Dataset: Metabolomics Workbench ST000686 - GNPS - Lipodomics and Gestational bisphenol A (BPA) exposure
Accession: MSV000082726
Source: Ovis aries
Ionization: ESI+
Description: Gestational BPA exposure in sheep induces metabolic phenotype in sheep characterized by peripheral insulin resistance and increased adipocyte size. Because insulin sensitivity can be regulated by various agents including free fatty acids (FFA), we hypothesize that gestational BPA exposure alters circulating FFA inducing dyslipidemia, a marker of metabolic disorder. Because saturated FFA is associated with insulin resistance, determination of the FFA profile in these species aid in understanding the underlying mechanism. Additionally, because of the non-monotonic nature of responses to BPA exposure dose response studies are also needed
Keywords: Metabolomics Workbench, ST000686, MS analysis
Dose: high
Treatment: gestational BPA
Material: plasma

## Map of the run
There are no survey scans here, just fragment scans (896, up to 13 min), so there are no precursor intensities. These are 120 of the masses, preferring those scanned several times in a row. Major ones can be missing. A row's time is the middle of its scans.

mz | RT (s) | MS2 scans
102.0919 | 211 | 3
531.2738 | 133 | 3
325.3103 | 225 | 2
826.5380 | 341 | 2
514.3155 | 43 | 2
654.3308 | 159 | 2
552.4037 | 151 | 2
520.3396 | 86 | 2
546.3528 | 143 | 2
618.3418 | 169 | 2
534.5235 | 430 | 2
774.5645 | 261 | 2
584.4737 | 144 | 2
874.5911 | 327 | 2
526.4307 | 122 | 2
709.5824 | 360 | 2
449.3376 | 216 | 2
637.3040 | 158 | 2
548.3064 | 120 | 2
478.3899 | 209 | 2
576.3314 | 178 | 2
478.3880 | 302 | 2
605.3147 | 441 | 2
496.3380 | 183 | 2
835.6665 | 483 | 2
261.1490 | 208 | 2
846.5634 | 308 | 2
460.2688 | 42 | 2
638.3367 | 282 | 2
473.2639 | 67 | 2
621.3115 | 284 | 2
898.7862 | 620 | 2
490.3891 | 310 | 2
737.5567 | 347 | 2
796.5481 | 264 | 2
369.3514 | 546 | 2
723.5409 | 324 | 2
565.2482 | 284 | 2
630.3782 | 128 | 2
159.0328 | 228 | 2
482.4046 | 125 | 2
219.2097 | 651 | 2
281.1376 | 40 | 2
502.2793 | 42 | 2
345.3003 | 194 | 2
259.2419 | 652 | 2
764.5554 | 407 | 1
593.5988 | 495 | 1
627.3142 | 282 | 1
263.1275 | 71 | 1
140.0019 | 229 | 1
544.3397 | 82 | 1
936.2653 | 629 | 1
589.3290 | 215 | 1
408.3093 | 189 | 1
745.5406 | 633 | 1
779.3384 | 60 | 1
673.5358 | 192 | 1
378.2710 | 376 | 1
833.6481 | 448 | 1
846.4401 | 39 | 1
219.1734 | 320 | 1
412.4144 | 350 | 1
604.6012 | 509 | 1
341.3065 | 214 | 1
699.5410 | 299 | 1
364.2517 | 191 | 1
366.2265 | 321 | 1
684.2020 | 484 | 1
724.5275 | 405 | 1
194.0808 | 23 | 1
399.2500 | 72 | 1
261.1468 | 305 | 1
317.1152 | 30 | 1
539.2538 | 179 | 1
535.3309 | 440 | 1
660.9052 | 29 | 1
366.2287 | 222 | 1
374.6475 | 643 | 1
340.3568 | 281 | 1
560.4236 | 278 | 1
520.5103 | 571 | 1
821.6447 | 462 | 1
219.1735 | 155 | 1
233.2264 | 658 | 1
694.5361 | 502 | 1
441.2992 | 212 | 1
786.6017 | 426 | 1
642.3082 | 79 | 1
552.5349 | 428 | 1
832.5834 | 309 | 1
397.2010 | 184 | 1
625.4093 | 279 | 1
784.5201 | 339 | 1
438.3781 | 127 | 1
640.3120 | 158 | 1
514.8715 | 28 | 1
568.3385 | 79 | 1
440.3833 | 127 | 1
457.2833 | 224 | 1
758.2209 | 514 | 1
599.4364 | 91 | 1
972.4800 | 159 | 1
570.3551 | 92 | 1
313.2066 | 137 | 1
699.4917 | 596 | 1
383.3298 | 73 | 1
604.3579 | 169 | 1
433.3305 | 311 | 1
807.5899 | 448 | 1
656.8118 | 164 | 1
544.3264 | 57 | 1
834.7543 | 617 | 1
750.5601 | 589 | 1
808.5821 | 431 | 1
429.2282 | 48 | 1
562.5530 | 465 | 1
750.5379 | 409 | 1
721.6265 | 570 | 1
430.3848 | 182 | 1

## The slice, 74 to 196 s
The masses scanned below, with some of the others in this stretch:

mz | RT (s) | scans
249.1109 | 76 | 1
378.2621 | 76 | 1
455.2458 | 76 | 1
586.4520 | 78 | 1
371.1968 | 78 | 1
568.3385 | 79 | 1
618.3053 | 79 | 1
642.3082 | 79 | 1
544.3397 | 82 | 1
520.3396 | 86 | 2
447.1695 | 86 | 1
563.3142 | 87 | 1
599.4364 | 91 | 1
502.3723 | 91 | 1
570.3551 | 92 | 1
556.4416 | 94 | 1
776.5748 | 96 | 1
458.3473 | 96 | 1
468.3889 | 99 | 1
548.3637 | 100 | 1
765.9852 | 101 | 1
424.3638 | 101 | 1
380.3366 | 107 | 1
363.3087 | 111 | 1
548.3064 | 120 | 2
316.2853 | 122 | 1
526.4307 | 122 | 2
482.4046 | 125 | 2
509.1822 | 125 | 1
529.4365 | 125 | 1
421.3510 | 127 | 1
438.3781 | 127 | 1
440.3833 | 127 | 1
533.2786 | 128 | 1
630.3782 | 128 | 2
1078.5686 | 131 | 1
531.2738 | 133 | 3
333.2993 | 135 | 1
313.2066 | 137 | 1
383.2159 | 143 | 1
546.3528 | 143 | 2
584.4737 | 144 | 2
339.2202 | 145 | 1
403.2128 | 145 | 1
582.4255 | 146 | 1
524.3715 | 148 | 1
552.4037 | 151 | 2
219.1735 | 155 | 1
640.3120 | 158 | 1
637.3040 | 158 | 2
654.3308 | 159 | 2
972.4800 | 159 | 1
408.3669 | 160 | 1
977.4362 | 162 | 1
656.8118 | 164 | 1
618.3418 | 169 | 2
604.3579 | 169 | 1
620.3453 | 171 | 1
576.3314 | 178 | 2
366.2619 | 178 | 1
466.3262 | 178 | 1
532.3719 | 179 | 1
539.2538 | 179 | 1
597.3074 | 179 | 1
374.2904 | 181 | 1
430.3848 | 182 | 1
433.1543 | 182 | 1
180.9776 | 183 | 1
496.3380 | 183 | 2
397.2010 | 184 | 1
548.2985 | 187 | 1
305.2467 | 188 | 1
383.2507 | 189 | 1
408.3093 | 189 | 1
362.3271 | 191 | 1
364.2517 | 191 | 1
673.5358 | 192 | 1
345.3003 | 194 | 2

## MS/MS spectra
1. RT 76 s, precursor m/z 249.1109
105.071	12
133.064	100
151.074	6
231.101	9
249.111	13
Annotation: Composition C14H17O4+; not identified further. Confidence 1.00.

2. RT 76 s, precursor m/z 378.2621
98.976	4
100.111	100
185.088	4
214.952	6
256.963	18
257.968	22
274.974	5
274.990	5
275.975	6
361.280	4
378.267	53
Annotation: Low-mass fragments fit 100.111 C6H14N+. Ranked ion formulas (unconfirmed): C22H36NO4+ 0.11.

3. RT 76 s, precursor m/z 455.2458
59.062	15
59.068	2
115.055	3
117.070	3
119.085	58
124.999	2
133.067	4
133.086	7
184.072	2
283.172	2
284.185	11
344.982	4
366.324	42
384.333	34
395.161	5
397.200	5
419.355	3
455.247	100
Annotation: Low-mass fragments fit 119.085 C9H11+, 115.055 C9H7+.

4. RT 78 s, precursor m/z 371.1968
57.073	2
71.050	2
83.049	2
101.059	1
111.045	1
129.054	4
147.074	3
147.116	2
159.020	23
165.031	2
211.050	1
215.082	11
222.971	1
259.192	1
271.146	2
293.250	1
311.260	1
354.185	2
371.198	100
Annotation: Low-mass fragments fit 147.116 C11H15+, 83.049 C5H7O+.

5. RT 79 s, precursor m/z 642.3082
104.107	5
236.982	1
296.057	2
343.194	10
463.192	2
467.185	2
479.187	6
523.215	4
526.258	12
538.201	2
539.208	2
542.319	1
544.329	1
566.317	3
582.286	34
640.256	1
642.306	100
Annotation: Mass differences fit C2H4O2 to 582.286. Low-mass fragments fit 104.107 C5H14NO+.

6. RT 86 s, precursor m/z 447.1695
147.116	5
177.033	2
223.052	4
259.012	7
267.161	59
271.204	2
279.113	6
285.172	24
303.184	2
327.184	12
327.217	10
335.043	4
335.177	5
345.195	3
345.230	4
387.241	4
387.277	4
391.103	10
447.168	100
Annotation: Mass differences fit C4H8 to 391.103. Low-mass fragments fit 147.116 C11H15+. Ranked ion formulas (unconfirmed): C20H33O7P2+ 0.16; C21H27N4O5S+ 0.14.

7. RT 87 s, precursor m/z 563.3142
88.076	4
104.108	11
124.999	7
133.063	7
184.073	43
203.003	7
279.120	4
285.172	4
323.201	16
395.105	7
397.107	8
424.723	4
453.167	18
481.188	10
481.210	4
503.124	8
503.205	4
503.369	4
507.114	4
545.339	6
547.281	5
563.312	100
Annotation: Low-mass fragments fit 104.108 C5H14NO+, 88.076 C4H10NO+. Often a marker: 104.108 (choline); isomers are possible.

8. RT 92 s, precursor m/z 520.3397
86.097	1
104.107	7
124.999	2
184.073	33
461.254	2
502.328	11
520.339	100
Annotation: LPC 18:2, C26H50NO7P, [M+H]+; lysophosphatidylcholine by its class-specific fragments.

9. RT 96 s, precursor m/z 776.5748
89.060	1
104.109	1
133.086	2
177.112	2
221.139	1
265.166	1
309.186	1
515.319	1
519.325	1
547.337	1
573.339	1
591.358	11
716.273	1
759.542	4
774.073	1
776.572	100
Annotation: Mass differences fit NH3 to 759.542. C38H82NO14+; most likely C38H78O14 as [M+NH4]+. No structure assigned. Confidence 0.76.
Ranked candidates for C38H78O14 [M+NH4]+: CCCCCCCCCCCCOCCOCCOCCOCCOCCOCCOCCOCCOCCOCCOCCOCCOCCO: 21%; other: 79%

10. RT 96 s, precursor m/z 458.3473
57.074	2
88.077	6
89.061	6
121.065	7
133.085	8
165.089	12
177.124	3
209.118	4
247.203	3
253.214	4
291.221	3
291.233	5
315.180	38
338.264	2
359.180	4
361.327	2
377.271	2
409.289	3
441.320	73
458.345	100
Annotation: C25H48NO6+; most likely C25H44O6 as [M+NH4]+. No structure assigned. Confidence 0.97.
Ranked candidates for C25H44O6 [M+NH4]+: CCCCCCC(C)(C)c1ccc(OCCOCCOCCOCCOCCO)cc1: 50%; CCCCCCCCCc1ccc(OCCOCCOCCOCCOCCO)cc1: 6%; CCC(C)CCC(CC)c1ccc(OCCOCCOCCOCCOCCO)cc1: 4%; CCCCCC(C)(CC)c1ccc(OCCOCCOCCOCCOCCO)cc1: 4%; other: 36%

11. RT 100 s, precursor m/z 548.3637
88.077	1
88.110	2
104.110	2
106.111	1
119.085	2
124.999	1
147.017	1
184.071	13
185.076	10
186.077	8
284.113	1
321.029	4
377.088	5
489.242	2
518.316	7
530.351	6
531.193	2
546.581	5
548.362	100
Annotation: Mass differences fit H2O to 530.351. Low-mass fragments fit 119.085 C9H11+.

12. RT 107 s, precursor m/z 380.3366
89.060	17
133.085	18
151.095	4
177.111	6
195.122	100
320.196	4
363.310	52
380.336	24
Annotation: Mass differences fit NH3 to 363.310. [M+NH4]+ of C20H42O5; probably 3,6,9,12-Tetraoxatetracosan-1-ol, CCCCCCCCCCCCOCCOCCOCCOCCO or a near isomer. Confidence 0.79. Class: Organooxygen compounds.

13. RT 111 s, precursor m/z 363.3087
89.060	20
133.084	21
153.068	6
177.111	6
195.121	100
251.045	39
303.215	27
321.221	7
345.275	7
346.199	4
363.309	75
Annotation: Comes out with scan 12, and the two masses fit one molecule, C20H42O5, as [M+NH4]+ there and [M+H]+ here. The ion is then C20H43O5+.
Ranked candidates for C20H42O5 [M+H]+: 3,6,9,12-Tetraoxatetracosan-1-ol, CCCCCCCCCCCCOCCOCCOCCOCCO: 48%; other: 52%

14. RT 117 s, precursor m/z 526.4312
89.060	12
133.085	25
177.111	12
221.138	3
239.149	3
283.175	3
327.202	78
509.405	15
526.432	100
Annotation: C27H60NO8+; most likely C27H56O8 as [M+NH4]+. No structure assigned. Confidence 0.92.

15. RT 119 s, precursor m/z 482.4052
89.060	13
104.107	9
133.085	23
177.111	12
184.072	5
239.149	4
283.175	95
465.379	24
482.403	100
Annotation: C25H56NO7+; most likely C25H52O7 as [M+NH4]+. No structure assigned. Confidence 0.94.
Ranked candidates for C25H52O7 [M+NH4]+: CCCCCCCCCCCCCOCCOCCOCCOCCOCCOCCO: 22%; CCCCCCCCCCCC(C)OCCOCCOCCOCCOCCOCCO (in silico): 10%; other: 68%

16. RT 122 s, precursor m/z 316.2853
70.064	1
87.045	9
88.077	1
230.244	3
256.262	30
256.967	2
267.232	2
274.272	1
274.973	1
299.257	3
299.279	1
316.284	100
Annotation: Composition C18H38NO3+; not identified further. Confidence 1.00.
Ranked candidates for C18H37NO3 [M+H]+: 2-[dodecyl(2-hydroxyethyl)amino]ethyl acetate, CCCCCCCCCCCCN(CCO)CCOC(C)=O: 26%; other: 74%

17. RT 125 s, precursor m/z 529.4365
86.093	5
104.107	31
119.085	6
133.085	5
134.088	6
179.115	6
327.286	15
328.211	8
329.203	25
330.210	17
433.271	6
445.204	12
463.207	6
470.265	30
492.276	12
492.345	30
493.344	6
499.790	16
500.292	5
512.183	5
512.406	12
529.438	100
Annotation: Mass differences fit NH3 to 512.406. Low-mass fragments fit 119.085 C9H11+, 104.107 C5H14NO+. Often a marker: 104.107 (choline); isomers are possible.

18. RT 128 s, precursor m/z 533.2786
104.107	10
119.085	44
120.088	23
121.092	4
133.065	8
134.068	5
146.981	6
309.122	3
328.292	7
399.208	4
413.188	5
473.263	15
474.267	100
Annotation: Low-mass fragments fit 119.085 C9H11+, 104.107 C5H14NO+.

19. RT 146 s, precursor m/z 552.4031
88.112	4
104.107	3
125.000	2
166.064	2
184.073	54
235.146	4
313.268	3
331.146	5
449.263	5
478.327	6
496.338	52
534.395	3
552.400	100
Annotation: Lipid: LPC 20:0 (C28H58NO7P, [M+H]+).

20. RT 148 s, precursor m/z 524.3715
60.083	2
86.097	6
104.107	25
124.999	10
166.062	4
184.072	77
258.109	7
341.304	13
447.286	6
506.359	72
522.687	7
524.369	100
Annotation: Fragments are those of a lysophosphatidylcholine. Mass fits LPC 18:0, C26H54NO7P, as [M+H]+. Branching and the place of the chain on the backbone are not determined.

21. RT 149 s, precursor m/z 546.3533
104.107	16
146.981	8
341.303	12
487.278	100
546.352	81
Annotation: Comes out with scan 20, and together they fit one molecule, C26H54NO7P, as [M+H]+ there and [M+Na]+ here. [M+Na]+ of LPC 18:0, C26H54NO7P; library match, given at the level the spectrum supports. The spectrum gives chain length, not branching or attachment site.

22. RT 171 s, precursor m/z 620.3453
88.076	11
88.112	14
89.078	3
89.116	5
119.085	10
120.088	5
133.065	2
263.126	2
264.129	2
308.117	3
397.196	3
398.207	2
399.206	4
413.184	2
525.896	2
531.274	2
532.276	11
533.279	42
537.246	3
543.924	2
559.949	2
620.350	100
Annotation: Low-mass fragments fit 119.085 C9H11+, 88.112 C5H14N+, 88.076 C4H10NO+.

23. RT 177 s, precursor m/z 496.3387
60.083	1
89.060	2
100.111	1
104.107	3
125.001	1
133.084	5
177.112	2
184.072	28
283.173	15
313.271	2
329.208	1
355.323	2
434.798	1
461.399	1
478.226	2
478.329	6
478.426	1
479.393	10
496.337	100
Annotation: Composition C24H51NO7P+; not identified further. Confidence 1.00.

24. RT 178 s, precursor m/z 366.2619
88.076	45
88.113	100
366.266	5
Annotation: Tentative composition C21H36NO4+. This scan alone may not settle the call. Confidence 0.66.

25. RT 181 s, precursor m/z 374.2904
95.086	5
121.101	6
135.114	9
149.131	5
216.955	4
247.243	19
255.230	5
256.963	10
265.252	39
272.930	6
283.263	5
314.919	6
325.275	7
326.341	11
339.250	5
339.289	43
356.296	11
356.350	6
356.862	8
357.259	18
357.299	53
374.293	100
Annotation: Low-mass fragments fit 121.101 C9H13+, 95.086 C7H11+.

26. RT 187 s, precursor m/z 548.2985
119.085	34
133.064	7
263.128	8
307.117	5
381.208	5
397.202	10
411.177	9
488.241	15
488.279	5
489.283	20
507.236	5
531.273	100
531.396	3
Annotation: Mass differences fit NH3 to 531.273. C33H42NO6+; most likely C33H38O6 as [M+NH4]+. No structure assigned. Confidence 0.87.

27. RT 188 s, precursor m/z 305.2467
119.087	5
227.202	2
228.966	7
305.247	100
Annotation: Composition C20H33O2+; not identified further. This scan alone may not settle the call.

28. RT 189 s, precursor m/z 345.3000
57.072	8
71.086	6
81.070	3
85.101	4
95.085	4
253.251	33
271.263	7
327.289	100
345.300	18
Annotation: Composition C20H41O4+; not identified further. Confidence 1.00.

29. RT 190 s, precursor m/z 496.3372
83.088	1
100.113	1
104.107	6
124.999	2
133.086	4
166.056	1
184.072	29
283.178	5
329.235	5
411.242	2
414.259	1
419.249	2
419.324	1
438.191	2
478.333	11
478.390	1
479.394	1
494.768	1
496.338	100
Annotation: Fragments are those of a lysophosphatidylcholine. Mass fits LPC 16:0, C24H50NO7P, as [M+H]+.

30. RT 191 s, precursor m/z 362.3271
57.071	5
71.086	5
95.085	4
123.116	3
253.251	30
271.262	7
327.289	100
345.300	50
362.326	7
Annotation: Mass differences fit NH3 to 345.300, H2O + NH3 to 327.289. Probably MG 17:0, C20H40O4, as [M+NH4]+. Confidence 0.83.

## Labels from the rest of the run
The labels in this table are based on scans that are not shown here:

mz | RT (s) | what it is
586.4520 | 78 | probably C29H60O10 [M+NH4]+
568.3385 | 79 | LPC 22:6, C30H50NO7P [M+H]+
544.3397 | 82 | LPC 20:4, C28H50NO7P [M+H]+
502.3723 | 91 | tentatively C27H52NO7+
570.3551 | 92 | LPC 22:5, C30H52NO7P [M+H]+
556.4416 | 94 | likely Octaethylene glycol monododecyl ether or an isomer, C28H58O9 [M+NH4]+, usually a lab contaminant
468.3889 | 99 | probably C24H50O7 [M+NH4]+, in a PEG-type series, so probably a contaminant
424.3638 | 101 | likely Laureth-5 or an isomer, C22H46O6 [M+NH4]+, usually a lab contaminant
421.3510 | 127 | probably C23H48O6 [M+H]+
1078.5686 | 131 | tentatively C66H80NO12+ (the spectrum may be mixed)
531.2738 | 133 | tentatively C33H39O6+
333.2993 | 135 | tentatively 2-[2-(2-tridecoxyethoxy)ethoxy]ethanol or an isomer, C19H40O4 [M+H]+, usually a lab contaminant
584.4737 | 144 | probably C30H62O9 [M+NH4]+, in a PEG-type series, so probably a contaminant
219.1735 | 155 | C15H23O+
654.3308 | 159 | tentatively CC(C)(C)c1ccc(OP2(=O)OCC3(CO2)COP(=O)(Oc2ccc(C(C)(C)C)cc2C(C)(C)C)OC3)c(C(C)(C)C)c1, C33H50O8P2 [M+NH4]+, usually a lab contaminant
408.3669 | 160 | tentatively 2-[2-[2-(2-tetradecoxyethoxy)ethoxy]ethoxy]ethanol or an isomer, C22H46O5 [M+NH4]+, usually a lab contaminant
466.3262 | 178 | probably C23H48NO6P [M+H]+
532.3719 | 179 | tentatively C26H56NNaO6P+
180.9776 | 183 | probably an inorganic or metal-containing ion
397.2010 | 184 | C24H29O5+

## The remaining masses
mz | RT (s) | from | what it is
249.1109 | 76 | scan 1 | C14H17O4+
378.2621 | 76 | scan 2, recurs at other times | unknown (perhaps background, or a peak's tail)
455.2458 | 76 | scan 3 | unknown
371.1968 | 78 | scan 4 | unknown
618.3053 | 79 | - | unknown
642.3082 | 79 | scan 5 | unknown
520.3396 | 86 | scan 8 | LPC 18:2, C26H50NO7P [M+H]+
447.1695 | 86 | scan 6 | unknown
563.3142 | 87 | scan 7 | unknown
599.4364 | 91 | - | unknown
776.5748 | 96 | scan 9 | probably C38H78O14 [M+NH4]+
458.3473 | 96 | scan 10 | probably C25H44O6 [M+NH4]+
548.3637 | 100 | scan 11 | unknown
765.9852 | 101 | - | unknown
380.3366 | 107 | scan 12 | likely 3,6,9,12-Tetraoxatetracosan-1-ol or an isomer, C20H42O5 [M+NH4]+, usually a lab contaminant
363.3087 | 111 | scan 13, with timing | probably [M+H]+ of the molecule that gives 380.3366 (likely 3,6,9,12-Tetraoxatetracosan-1-ol or an isomer), usually a lab contaminant
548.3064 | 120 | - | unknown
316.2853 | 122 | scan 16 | C18H38NO3+
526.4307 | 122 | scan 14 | probably C27H56O8 [M+NH4]+, in a PEG-type series, so probably a contaminant
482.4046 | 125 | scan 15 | probably C25H52O7 [M+NH4]+, in a PEG-type series, so probably a contaminant
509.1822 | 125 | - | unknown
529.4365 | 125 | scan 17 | unknown
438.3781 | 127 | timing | probably [M+NH4]+ of the molecule that gives 421.3510 (C23H48O6)
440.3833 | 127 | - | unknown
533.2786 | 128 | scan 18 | unknown
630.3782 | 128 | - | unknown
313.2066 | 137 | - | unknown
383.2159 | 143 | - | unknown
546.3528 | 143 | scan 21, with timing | probably [M+Na]+ of the molecule that gives 524.3715 (LPC 18:0)
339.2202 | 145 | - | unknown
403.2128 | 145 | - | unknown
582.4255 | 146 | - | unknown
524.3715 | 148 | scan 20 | LPC 18:0, C26H54NO7P [M+H]+
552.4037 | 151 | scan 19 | LPC 20:0, C28H58NO7P [M+H]+
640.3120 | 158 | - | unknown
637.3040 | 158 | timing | probably [M+H]+ of the molecule that gives 654.3308 (C33H50O8P2), usually a lab contaminant
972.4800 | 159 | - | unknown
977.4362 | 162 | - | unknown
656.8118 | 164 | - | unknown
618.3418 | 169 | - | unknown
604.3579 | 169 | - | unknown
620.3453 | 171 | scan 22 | unknown
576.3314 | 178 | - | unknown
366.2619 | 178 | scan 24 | tentatively C21H36NO4+
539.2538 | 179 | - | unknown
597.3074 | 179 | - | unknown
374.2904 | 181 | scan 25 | unknown
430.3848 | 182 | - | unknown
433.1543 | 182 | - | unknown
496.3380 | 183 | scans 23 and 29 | LPC 16:0, C24H50NO7P [M+H]+
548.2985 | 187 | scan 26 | probably C33H38O6 [M+NH4]+
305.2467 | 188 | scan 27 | probably C20H33O2+
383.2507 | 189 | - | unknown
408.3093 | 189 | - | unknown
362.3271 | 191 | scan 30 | likely MG 17:0, C20H40O4 [M+NH4]+
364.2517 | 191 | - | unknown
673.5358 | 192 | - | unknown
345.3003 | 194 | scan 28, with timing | probably [M+H]+ of the molecule that gives 362.3271 (likely MG 17:0)

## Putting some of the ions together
- At 107 s, 2 masses probably come from one molecule, likely 3,6,9,12-Tetraoxatetracosan-1-ol or an isomer (C20H42O5), usually a lab contaminant: 380.3366 [M+NH4]+ and 363.3087 [M+H]+.
- At 127 s, 2 masses probably come from one molecule, C23H48O6: 421.3510 [M+H]+ and 438.3781 [M+NH4]+.
- At 148 s, 2 masses probably come from one molecule, LPC 18:0 (C26H54NO7P): 524.3715 [M+H]+ and 546.3528 [M+Na]+.
- At 159 s, 2 masses probably come from one molecule, tentatively CC(C)(C)c1ccc(OP2(=O)OCC3(CO2)COP(=O)(Oc2ccc(C(C)(C)C)cc2C(C)(C)C)OC3)c(C(C)(C)C)c1 (C33H50O8P2), usually a lab contaminant: 654.3308 [M+NH4]+ and 637.3040 [M+H]+.
- At 191 s, 2 masses probably come from one molecule, likely MG 17:0 (C20H40O4): 362.3271 [M+NH4]+ and 345.3003 [M+H]+.